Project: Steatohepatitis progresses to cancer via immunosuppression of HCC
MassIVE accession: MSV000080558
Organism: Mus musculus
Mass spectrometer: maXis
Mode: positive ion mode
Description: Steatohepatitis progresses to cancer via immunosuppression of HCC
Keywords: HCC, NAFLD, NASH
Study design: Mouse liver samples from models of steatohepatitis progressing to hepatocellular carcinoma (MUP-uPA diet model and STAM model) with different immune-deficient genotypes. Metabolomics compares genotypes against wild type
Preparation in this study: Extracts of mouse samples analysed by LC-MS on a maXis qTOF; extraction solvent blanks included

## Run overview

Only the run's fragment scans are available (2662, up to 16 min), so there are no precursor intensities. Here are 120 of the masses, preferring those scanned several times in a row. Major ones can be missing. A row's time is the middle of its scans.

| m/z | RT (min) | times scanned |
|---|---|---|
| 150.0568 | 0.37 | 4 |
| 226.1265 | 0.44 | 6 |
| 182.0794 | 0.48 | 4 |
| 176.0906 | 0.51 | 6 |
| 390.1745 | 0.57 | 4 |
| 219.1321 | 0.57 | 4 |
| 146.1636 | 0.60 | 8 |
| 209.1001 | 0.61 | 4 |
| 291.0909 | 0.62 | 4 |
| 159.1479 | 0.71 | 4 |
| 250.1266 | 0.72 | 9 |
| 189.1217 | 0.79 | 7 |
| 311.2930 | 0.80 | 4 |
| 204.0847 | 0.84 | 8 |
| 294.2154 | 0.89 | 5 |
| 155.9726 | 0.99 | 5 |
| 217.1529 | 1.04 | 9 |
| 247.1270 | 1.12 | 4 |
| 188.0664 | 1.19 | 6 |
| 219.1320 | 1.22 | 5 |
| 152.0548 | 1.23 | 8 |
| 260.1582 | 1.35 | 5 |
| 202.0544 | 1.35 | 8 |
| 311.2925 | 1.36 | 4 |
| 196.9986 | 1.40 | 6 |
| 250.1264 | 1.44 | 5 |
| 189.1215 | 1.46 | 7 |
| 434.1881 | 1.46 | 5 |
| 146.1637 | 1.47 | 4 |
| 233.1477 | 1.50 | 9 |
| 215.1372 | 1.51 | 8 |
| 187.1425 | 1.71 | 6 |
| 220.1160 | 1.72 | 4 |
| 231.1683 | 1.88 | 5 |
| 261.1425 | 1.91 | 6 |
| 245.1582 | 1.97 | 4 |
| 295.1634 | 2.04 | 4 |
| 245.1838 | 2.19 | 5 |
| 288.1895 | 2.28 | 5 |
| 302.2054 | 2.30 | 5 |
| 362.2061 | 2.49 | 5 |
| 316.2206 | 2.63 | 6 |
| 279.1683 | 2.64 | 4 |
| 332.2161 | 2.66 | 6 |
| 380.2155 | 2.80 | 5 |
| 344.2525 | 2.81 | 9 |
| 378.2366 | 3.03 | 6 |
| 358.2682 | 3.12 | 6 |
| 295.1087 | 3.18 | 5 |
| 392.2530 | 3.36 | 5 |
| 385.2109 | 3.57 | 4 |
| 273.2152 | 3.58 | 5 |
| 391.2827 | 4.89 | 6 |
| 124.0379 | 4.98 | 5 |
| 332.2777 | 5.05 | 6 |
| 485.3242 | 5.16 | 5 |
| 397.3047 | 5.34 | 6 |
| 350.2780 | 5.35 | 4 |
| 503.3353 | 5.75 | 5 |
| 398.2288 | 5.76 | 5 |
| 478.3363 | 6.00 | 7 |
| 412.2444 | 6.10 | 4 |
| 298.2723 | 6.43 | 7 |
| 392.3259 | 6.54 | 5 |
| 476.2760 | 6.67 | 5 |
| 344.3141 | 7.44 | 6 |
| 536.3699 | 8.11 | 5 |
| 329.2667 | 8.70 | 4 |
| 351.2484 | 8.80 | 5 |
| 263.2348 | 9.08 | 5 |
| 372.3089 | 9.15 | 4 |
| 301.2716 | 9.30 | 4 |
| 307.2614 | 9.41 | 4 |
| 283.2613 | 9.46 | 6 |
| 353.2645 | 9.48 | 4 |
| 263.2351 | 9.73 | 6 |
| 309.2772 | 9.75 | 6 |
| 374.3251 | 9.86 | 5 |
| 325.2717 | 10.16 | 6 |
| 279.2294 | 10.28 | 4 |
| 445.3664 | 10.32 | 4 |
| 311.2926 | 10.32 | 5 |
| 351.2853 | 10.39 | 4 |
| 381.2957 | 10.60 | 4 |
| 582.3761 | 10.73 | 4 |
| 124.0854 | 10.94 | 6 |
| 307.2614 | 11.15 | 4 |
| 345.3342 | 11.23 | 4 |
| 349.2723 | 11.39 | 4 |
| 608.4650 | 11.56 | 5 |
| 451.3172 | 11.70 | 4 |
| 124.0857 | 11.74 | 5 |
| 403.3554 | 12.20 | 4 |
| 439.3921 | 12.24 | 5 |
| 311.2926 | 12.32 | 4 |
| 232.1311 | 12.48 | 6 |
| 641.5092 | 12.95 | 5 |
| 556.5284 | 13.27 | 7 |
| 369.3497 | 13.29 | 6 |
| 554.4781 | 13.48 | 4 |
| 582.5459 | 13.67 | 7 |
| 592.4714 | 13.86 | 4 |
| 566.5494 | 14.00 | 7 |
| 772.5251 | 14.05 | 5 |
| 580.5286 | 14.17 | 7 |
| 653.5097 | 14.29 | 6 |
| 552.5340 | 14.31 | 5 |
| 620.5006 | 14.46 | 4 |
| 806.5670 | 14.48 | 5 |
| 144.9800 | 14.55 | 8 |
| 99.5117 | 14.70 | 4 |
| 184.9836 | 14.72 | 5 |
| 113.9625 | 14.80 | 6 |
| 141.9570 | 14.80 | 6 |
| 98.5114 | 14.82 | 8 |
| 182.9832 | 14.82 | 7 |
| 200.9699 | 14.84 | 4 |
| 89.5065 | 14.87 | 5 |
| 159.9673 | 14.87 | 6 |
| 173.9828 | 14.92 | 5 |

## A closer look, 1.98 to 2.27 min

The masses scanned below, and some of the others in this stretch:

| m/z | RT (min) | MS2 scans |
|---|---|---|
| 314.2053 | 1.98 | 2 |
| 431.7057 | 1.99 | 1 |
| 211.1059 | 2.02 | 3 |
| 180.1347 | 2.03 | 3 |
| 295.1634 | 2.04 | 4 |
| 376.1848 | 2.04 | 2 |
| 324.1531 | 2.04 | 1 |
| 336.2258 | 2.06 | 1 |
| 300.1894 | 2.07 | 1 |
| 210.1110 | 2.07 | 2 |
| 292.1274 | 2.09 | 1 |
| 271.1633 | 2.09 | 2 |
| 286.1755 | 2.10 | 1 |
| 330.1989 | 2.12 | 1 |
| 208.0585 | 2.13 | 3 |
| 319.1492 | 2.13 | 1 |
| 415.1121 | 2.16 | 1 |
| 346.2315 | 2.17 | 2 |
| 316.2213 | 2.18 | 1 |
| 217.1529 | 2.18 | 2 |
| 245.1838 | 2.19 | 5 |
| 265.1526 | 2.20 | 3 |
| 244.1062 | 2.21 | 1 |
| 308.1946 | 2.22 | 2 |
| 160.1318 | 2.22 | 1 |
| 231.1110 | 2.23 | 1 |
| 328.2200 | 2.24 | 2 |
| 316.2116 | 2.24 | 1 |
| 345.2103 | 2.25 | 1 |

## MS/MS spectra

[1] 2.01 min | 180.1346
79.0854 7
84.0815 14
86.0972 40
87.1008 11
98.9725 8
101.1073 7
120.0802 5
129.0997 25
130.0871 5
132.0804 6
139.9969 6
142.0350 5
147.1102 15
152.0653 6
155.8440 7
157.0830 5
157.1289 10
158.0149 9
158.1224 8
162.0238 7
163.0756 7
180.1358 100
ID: Small ions: 120.0802 C8H10N+, 101.1073 C5H13N2+.

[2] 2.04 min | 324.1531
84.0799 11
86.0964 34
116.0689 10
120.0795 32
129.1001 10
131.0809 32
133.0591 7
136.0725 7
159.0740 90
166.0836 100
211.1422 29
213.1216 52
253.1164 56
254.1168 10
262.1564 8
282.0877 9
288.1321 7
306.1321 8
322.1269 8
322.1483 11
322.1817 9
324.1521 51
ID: Likely Ala-Ser-Phe, CC(N)C(=O)NC(CO)C(=O)NC(Cc1ccccc1)C(=O)O or a close isomer (C15H21N3O5, [M+H]+). Estimated probability 0.72.
Annotated peaks:
  m/z 324.1521 C15H22N3O5+ precursor
  m/z 288.1321 C15H18N3O3+ (2 H2O lost)
  m/z 253.1164 C12H17N2O4+ (C3H5NO lost)
  m/z 213.1216 C10H17N2O3+
  m/z 211.1422 C11H19N2O2+
  m/z 166.0836 C9H12NO2+
  m/z 159.0740 C6H11N2O3+
  m/z 133.0591 C4H9N2O3+
  m/z 131.0809 C5H11N2O2+
  m/z 129.1001 C6H13N2O+
  m/z 120.0795 C8H10N+
  m/z 116.0689 C5H10NO2+
  m/z 86.0964 C5H12N+
  m/z 84.0799 C5H10N+

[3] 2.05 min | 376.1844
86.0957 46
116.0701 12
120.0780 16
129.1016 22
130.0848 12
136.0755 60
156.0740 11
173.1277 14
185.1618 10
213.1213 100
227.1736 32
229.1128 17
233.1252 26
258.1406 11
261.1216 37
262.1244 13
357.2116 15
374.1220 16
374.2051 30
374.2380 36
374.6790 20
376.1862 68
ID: Tentative composition C19H26N3O5+. Estimated probability 0.58.
Ranked candidates for C19H25N3O5 [M+H]+:
  Tyr-Pro-Pro, NC(Cc1ccc(O)cc1)C(=O)N1CCCC1C(=O)N1CCCC1C(=O)O: 0.31
  NC(Cc1cccc(O)c1)C(=O)N1CCCC1C(=O)N1CCCC1C(=O)O (in silico): 0.03
  something else: 0.66
Annotated peaks:
  m/z 376.1862 C19H26N3O5+ precursor
  m/z 261.1216 C14H17N2O3+
  m/z 258.1406 C11H20N3O4+
  m/z 233.1252 C13H17N2O2+
  m/z 213.1213 C10H17N2O3+
  m/z 185.1618 C10H21N2O+
  m/z 173.1277 C8H17N2O2+
  m/z 156.0740 C6H10N3O2+
  m/z 136.0755 C8H10NO+
  m/z 130.0848 C6H12NO2+
  m/z 129.1016 C6H13N2O+
  m/z 116.0701 C5H10NO2+
  m/z 86.0957 C5H12N+

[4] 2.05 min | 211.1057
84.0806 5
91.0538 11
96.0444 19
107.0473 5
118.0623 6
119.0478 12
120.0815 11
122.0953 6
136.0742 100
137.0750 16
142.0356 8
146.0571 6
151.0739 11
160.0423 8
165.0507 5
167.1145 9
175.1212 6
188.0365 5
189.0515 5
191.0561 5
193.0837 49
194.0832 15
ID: C10H15N2O3+; most likely C10H14N2O3 as [M+H]+. No structure assigned. Estimated probability 0.82. Likely class: Carboxylic acids and derivatives.
Ranked candidates for C10H14N2O3 [M+H]+:
  aminomethyl (2S)-2-amino-3-(4-hydroxyphenyl)propanoate, NCOC(=O)C(N)Cc1ccc(O)cc1: 0.15
  2-amino-N-hydroxy-3-(4-hydroxyphenyl)-N-methylpropanamide, CN(O)C(=O)C(N)Cc1ccc(O)cc1: 0.04
  something else: 0.81
Annotated peaks:
  m/z 151.0739 C9H11O2+ (CH4N2O lost)
  m/z 146.0571 C9H8NO+
  m/z 136.0742 C8H10NO+ (C2H5NO2 lost)
  m/z 122.0953 C8H12N+ (C2H3NO3 lost)
  m/z 120.0815 C8H10N+ (C2H5NO3 lost)
  m/z 119.0478 C8H7O+ (C2H8N2O2 lost)
  m/z 107.0473 C7H7O+
  m/z 96.0444 C5H6NO+
  m/z 91.0538 C7H7+
  m/z 84.0806 C5H10N+

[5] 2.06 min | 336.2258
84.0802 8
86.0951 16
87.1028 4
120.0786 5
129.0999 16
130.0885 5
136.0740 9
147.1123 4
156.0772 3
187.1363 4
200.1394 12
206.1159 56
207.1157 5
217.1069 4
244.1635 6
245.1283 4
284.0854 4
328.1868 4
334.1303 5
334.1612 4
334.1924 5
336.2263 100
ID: Tentative composition C18H30N3O3+. Estimated probability 0.66.
Annotated peaks:
  m/z 336.2263 C18H30N3O3+ precursor
  m/z 244.1635 C11H22N3O3+ (C7H8 lost)
  m/z 207.1157 C16H15+
  m/z 206.1159 C12H16NO2+
  m/z 147.1123 C6H15N2O2+
  m/z 136.0740 C8H10NO+
  m/z 129.0999 C6H13N2O+
  m/z 120.0786 C8H10N+
  m/z 86.0951 C5H12N+
  m/z 84.0802 C5H10N+

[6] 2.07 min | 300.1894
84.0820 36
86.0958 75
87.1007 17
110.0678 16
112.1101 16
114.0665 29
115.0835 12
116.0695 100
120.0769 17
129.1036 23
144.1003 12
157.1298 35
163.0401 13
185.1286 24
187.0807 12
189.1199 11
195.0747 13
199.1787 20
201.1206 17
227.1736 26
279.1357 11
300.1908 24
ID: C14H26N3O4+; most likely C14H25N3O4 as [M+H]+. No structure assigned. This scan alone may not settle the call. Estimated probability 0.85.
Ranked candidates for C14H25N3O4 [M+H]+:
  Leu-Ala-Pro, CC(C)CC(N)C(=O)NC(C)C(=O)N1CCCC1C(=O)O: 0.15
  Ala-Leu-Pro, CC(C)CC(NC(=O)C(C)N)C(=O)N1CCCC1C(=O)O: 0.12
  Ile-Ala-Pro, CCC(C)C(N)C(=O)NC(C)C(=O)N1CCCC1C(=O)O: 0.11
  Ala-Ile-Pro, CCC(C)C(NC(=O)C(C)N)C(=O)N1CCCC1C(=O)O: 0.08
  something else: 0.54
Annotated peaks:
  m/z 300.1908 C14H26N3O4+ precursor
  m/z 227.1736 C12H23N2O2+ (C2H3NO2 lost)
  m/z 201.1206 C9H17N2O3+ (C5H9NO lost)
  m/z 199.1787 C11H23N2O+
  m/z 189.1199 C8H17N2O3+
  m/z 185.1286 C9H17N2O2+
  m/z 144.1003 C7H14NO2+
  m/z 120.0769 C3H10N3O2+
  m/z 116.0695 C5H10NO2+
  m/z 112.1101 C7H14N+
  m/z 86.0958 C5H12N+

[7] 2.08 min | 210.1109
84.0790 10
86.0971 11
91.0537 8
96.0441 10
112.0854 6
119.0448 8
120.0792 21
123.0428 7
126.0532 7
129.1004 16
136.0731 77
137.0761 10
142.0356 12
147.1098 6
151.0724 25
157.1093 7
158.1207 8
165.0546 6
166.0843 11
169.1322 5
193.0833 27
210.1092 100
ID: [M+H]+ of C11H15NO3, probably Tyrosine ethyl ester, CCOC(=O)C(N)Cc1ccc(O)cc1. Estimated probability 0.74.
Ranked candidates for C11H15NO3 [M+H]+:
  Tyrosine ethyl ester, CCOC(=O)C(N)Cc1ccc(O)cc1: 0.74
  something else: 0.26
Annotated peaks:
  m/z 210.1092 C11H16NO3+ precursor
  m/z 193.0833 C11H13O3+ (NH3 lost)
  m/z 166.0843 C9H12NO2+ (C2H4O lost)
  m/z 165.0546 C9H9O3+ (C2H7N lost)
  m/z 151.0724 C9H11O2+ (C2H5NO lost)
  m/z 136.0731 C8H10NO+ tyrosine immonium
  m/z 126.0532 C6H8NO2+ (C5H8O lost)
  m/z 123.0428 C7H7O2+ (C4H9NO lost)
  m/z 120.0792 C8H10N+ phenylalanine immonium
  m/z 96.0441 C5H6NO+
  m/z 91.0537 C7H7+ benzyl/tropylium
  m/z 86.0971 C5H12N+
  m/z 84.0790 C5H10N+

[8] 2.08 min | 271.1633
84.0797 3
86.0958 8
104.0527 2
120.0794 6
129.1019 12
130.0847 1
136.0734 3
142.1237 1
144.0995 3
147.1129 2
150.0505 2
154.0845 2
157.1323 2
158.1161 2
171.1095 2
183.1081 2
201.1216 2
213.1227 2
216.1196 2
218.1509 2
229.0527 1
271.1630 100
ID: Tentative composition C13H23N2O4+. Another ion of the same compound would help confirm this. Estimated probability 0.54.
Annotated peaks:
  m/z 271.1630 C13H23N2O4+ precursor
  m/z 216.1196 C10H18NO4+ (C3H5N lost)
  m/z 213.1227 C10H17N2O3+ (C3H6O lost)
  m/z 201.1216 C9H17N2O3+ (C4H6O lost)
  m/z 171.1095 C8H15N2O2+
  m/z 158.1161 C8H16NO2+
  m/z 157.1323 C8H17N2O+
  m/z 154.0845 C8H12NO2+
  m/z 147.1129 C6H15N2O2+
  m/z 144.0995 C7H14NO2+
  m/z 136.0734 C8H10NO+
  m/z 130.0847 C6H12NO2+
  m/z 129.1019 C6H13N2O+
  m/z 120.0794 C8H10N+
  m/z 86.0958 C5H12N+
  m/z 84.0797 C5H10N+

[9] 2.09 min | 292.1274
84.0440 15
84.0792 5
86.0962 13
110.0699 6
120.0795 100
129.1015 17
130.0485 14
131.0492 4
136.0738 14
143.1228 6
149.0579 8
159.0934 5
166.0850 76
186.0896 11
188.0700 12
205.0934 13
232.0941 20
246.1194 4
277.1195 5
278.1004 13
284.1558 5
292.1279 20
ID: Tentative composition C14H18N3O4+. Estimated probability 0.65.
Annotated peaks:
  m/z 292.1279 C14H18N3O4+ precursor
  m/z 246.1194 C13H16N3O2+ (CH2O2 lost)
  m/z 232.0941 C13H14NO3+ (CH4N2O lost)
  m/z 205.0934 C11H13N2O2+ (C3H5NO2 lost)
  m/z 188.0700 C11H10NO2+
  m/z 186.0896 C12H12NO+
  m/z 166.0850 C9H12NO2+
  m/z 149.0579 C9H9O2+
  m/z 136.0738 C8H10NO+
  m/z 130.0485 C5H8NO3+
  m/z 129.1015 C6H13N2O+
  m/z 120.0795 C8H10N+
  m/z 110.0699 C5H8N3+
  m/z 86.0962 C5H12N+
  m/z 84.0792 C5H10N+
  m/z 84.0440 C4H6NO+

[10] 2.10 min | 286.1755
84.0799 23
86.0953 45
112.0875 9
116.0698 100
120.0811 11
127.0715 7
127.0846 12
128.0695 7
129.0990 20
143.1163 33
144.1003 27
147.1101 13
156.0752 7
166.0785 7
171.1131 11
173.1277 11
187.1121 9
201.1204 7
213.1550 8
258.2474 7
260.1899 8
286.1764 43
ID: C13H24N3O4+; most likely C13H23N3O4 as [M+H]+. No structure assigned. Estimated probability 0.98.
Ranked candidates for C13H23N3O4 [M+H]+:
  CC(C)CC(N)C(=O)NCC(=O)N1CCCC1C(=O)O: 0.08
  Gly-Leu-Pro, CC(C)CC(NC(=O)CN)C(=O)N1CCCC1C(=O)O: 0.05
  something else: 0.87
Annotated peaks:
  m/z 286.1764 C13H24N3O4+ precursor
  m/z 201.1204 C9H17N2O3+ (C4H7NO lost)
  m/z 173.1277 C8H17N2O2+
  m/z 171.1131 C8H15N2O2+
  m/z 156.0752 C6H10N3O2+
  m/z 147.1101 C6H15N2O2+
  m/z 144.1003 C7H14NO2+
  m/z 143.1163 C7H15N2O+
  m/z 128.0695 C6H10NO2+
  m/z 127.0846 C6H11N2O+
  m/z 120.0811 C8H10N+
  m/z 116.0698 C5H10NO2+
  m/z 86.0953 C5H12N+
  m/z 84.0799 C5H10N+

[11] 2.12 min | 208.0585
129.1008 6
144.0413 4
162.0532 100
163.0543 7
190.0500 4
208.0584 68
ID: C10H10NO4+; most likely C10H9NO4 as [M+H]+. No structure assigned. Estimated probability 0.96.
Ranked candidates for C10H9NO4 [M+H]+:
  2-(6-hydroxy-2-oxo-1,3-dihydroindol-3-yl)acetic acid, O=C(O)CC1C(=O)Nc2cc(O)ccc21: 0.08
  2-(7-hydroxy-2-oxo-1,3-dihydroindol-3-yl)acetic acid, O=C(O)CC1C(=O)Nc2c(O)cccc21: 0.07
  2-(5-hydroxy-2-oxo-1,3-dihydroindol-3-yl)acetic acid, O=C(O)CC1C(=O)Nc2ccc(O)cc21 (in silico): 0.05
  something else: 0.80
Annotated peaks:
  m/z 208.0584 C10H10NO4+ precursor
  m/z 190.0500 C10H8NO3+ (H2O lost)
  m/z 162.0532 C9H8NO2+ (CH2O2 lost)

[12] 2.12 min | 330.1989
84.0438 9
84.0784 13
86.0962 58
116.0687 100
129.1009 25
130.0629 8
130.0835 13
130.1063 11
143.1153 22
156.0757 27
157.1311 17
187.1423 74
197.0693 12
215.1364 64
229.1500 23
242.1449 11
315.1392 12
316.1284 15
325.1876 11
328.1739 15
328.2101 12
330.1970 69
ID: C15H28N3O5+; most likely C15H27N3O5 as [M+H]+. No structure assigned. Estimated probability 0.76.
Ranked candidates for C15H27N3O5 [M+H]+:
  Thr-Ile-Pro, CCC(C)C(NC(=O)C(N)C(C)O)C(=O)N1CCCC1C(=O)O: 0.14
  Thr-Leu-Pro, CC(C)CC(NC(=O)C(N)C(C)O)C(=O)N1CCCC1C(=O)O: 0.14
  Ile-Thr-Pro, CCC(C)C(N)C(=O)NC(C(=O)N1CCCC1C(=O)O)C(C)O: 0.11
  Leu-Thr-Pro, CC(C)CC(N)C(=O)NC(C(=O)N1CCCC1C(=O)O)C(C)O: 0.08
  something else: 0.53
Annotated peaks:
  m/z 330.1970 C15H28N3O5+ precursor
  m/z 215.1364 C10H19N2O3+
  m/z 187.1423 C9H19N2O2+
  m/z 157.1311 C8H17N2O+
  m/z 156.0757 C6H10N3O2+
  m/z 143.1153 C7H15N2O+
  m/z 130.0835 C6H12NO2+
  m/z 130.0629 C9H8N+
  m/z 129.1009 C6H13N2O+
  m/z 116.0687 C5H10NO2+
  m/z 86.0962 C5H12N+
  m/z 84.0784 C5H10N+
  m/z 84.0438 C4H6NO+

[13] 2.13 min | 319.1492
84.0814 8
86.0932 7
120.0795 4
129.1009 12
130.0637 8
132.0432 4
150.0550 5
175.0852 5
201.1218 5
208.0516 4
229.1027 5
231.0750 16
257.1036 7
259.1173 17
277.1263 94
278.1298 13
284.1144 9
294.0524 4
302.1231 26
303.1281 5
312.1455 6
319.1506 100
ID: Tentative composition C14H19N6O3+. This scan alone may not settle the call. Estimated probability 0.73.
Annotated peaks:
  m/z 319.1506 C14H19N6O3+ precursor
  m/z 302.1231 C14H16N5O3+ (NH3 lost)
  m/z 284.1144 C14H14N5O2+ (H2O + NH3 lost)
  m/z 277.1263 C13H17N4O3+ (CH2N2 lost)
  m/z 259.1173 C13H15N4O2+ (CH4N2O lost)
  m/z 257.1036 C13H13N4O2+ (CH6N2O lost)
  m/z 231.0750 C12H11N2O3+ (C2H8N4 lost)
  m/z 229.1027 C7H13N6O3+ (C7H6 lost)
  m/z 175.0852 C10H11N2O+
  m/z 150.0550 C8H8NO2+
  m/z 132.0432 C8H6NO+
  m/z 130.0637 C9H8N+
  m/z 129.1009 C6H13N2O+
  m/z 120.0795 C8H10N+
  m/z 84.0814 C5H10N+

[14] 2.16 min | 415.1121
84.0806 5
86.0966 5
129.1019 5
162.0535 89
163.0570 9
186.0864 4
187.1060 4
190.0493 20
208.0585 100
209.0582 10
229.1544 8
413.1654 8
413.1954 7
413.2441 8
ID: Appears at about the same time as scan 11, and the two masses fit one molecule, C10H9NO4, as [M+H]+ there and [2M+H]+ here. So this ion is probably C20H19N2O8+.
Annotated peaks:
  m/z 209.0582 C14H9O2+
  m/z 208.0585 C10H10NO4+
  m/z 190.0493 C10H8NO3+
  m/z 162.0535 C9H8NO2+
  m/z 84.0806 C5H10N+

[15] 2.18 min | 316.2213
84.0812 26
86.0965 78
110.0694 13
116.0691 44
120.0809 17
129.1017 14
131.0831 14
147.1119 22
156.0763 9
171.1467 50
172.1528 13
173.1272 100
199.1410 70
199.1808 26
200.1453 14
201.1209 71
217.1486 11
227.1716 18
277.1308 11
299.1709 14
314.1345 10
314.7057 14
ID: Small ions: 116.0691 C5H10NO2+, 86.0965 C5H12N+, 84.0812 C5H10N+. Possible markers: 86.0965 (leucine or isoleucine immonium), 84.0812 (lysine or pipecolate immonium). Candidate ion formulas, none certain: C15H30N3O4+ 0.30.

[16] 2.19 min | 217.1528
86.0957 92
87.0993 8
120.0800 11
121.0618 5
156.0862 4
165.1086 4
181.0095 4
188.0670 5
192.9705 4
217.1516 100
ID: C10H21N2O3+; most likely C10H20N2O3 as [M+H]+. No structure assigned. Estimated probability 0.79. Likely class: Carboxylic acids and derivatives. This scan alone may not settle the call.
Annotated peaks:
  m/z 217.1516 C10H21N2O3+ precursor
  m/z 120.0800 C8H10N+
  m/z 86.0957 C5H12N+

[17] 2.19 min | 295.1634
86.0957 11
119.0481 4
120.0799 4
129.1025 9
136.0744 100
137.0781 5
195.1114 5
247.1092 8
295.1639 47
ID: C15H23N2O4+; most likely C15H22N2O4 as [M+H]+. No structure assigned. Estimated probability 0.92.
Ranked candidates for C15H22N2O4 [M+H]+:
  H-Tyr-Ile-OH, CCC(C)C(NC(=O)C(N)Cc1ccc(O)cc1)C(=O)O: 0.23
  H-Tyr-Leu-OH, CC(C)CC(NC(=O)C(N)Cc1ccc(O)cc1)C(=O)O: 0.12
  something else: 0.65
Annotated peaks:
  m/z 295.1639 C15H23N2O4+ precursor
  m/z 195.1114 C10H15N2O2+
  m/z 136.0744 C8H10NO+
  m/z 129.1025 C6H13N2O+
  m/z 120.0799 C8H10N+
  m/z 119.0481 C8H7O+
  m/z 86.0957 C5H12N+

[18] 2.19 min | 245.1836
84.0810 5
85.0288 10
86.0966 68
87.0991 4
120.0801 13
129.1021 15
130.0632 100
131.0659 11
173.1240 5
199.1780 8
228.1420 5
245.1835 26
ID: Tentative composition C12H25N2O3+. Estimated probability 0.57.
Annotated peaks:
  m/z 245.1835 C12H25N2O3+ precursor
  m/z 199.1780 C11H23N2O+ (CH2O2 lost)
  m/z 130.0632 C9H8N+
  m/z 129.1021 C6H13N2O+
  m/z 120.0801 C8H10N+
  m/z 86.0966 C5H12N+
  m/z 85.0288 C4H5O2+
  m/z 84.0810 C5H10N+

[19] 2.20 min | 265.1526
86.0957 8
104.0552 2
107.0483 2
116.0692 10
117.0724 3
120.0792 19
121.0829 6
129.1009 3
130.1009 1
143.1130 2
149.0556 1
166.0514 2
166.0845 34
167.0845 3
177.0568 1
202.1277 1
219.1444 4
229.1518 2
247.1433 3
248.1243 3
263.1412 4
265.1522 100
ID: C14H21N2O3+; most likely C14H20N2O3 as [M+H]+. No structure assigned. Estimated probability 0.94.
Annotated peaks:
  m/z 265.1522 C14H21N2O3+ precursor
  m/z 248.1243 C14H18NO3+ (NH3 lost)
  m/z 247.1433 C14H19N2O2+ (H2O lost)
  m/z 167.0845 C13H11+
  m/z 166.0845 C9H12NO2+ (C5H9NO lost)
  m/z 129.1009 C6H13N2O+
  m/z 120.0792 C8H10N+
  m/z 116.0692 C5H10NO2+
  m/z 107.0483 C7H7O+
  m/z 86.0957 C5H12N+

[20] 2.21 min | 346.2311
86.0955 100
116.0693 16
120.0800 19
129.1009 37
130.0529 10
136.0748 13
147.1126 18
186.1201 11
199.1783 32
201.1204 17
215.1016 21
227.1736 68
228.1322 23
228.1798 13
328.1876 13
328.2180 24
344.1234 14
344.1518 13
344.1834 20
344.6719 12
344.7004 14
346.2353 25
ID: C16H32N3O5+; most likely C16H31N3O5 as [M+H]+. No structure assigned. This scan alone may not settle the call. Estimated probability 0.92.
Annotated peaks:
  m/z 328.2180 C16H30N3O4+ (H2O lost)
  m/z 228.1322 C10H18N3O3+
  m/z 227.1736 C12H23N2O2+
  m/z 215.1016 C9H15N2O4+
  m/z 201.1204 C9H17N2O3+
  m/z 199.1783 C11H23N2O+
  m/z 147.1126 C6H15N2O2+
  m/z 136.0748 C8H10NO+
  m/z 129.1009 C6H13N2O+
  m/z 120.0800 C8H10N+
  m/z 116.0693 C5H10NO2+
  m/z 86.0955 C5H12N+

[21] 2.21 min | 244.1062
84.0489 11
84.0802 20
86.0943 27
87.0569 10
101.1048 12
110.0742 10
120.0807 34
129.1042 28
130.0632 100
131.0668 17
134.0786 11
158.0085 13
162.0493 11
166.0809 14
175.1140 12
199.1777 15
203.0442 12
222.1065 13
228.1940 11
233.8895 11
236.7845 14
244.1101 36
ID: Small ions: 86.0943 C5H12N+, 84.0802 C5H10N+. Possible markers: 86.0943 (leucine or isoleucine immonium), 84.0802 (lysine or pipecolate immonium). Candidate ion formulas, none certain: C13H14N3O2+ 0.30.

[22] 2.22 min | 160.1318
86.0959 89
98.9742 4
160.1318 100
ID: Ion formula C8H18NO2+; adduct and structure open. Estimated probability 0.99.
Annotated peaks:
  m/z 160.1318 C8H18NO2+ precursor
  m/z 86.0959 C5H12N+ (C3H6O2 lost)

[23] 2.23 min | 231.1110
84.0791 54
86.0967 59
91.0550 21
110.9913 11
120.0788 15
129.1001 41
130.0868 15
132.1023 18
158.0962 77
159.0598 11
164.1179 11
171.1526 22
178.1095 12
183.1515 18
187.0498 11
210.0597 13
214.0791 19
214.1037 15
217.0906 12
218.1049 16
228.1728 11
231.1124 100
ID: Ion formula C13H15N2O2+; adduct and structure open. This scan alone may not settle the call.

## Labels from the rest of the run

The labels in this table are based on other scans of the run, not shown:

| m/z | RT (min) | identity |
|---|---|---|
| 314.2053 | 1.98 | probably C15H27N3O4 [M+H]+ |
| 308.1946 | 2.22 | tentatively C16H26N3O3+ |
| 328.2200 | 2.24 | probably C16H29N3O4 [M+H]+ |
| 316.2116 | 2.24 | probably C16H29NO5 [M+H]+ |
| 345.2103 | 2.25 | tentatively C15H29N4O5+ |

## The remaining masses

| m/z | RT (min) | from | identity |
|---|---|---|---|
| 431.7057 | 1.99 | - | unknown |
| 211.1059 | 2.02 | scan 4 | probably C10H14N2O3 [M+H]+ |
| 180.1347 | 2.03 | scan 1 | unknown |
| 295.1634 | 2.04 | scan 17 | probably C15H22N2O4 [M+H]+ |
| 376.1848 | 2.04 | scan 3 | tentatively C19H26N3O5+ |
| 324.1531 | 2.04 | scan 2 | likely Ala-Ser-Phe or an isomer, C15H21N3O5 [M+H]+ |
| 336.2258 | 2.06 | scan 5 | tentatively C18H30N3O3+ |
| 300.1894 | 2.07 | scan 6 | probably C14H25N3O4 [M+H]+ |
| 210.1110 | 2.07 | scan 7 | likely Tyrosine ethyl ester, C11H15NO3 [M+H]+ |
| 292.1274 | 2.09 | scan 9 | tentatively C14H18N3O4+ |
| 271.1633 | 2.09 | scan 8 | tentatively C13H23N2O4+ |
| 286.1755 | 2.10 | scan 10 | probably C13H23N3O4 [M+H]+ |
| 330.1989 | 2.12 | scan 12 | probably C15H27N3O5 [M+H]+ |
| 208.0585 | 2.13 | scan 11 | probably C10H9NO4 [M+H]+ |
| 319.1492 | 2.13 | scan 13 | tentatively C14H19N6O3+ |
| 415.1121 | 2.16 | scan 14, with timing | probably [2M+H]+ of the molecule that gives 208.0585 (C10H9NO4) |
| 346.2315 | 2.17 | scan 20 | probably C16H31N3O5 [M+H]+ |
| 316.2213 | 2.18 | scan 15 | unknown |
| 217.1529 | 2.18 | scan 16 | probably C10H20N2O3 [M+H]+ |
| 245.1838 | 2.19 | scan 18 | tentatively C12H25N2O3+ |
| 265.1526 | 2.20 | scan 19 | probably C14H20N2O3 [M+H]+ |
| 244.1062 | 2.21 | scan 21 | unknown |
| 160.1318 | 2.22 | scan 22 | C8H18NO2+ |
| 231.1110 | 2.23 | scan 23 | probably C13H15N2O2+ |

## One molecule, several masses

- At 2.13 min, 2 masses probably come from one molecule, C10H9NO4: 208.0585 [M+H]+ and 415.1121 [2M+H]+.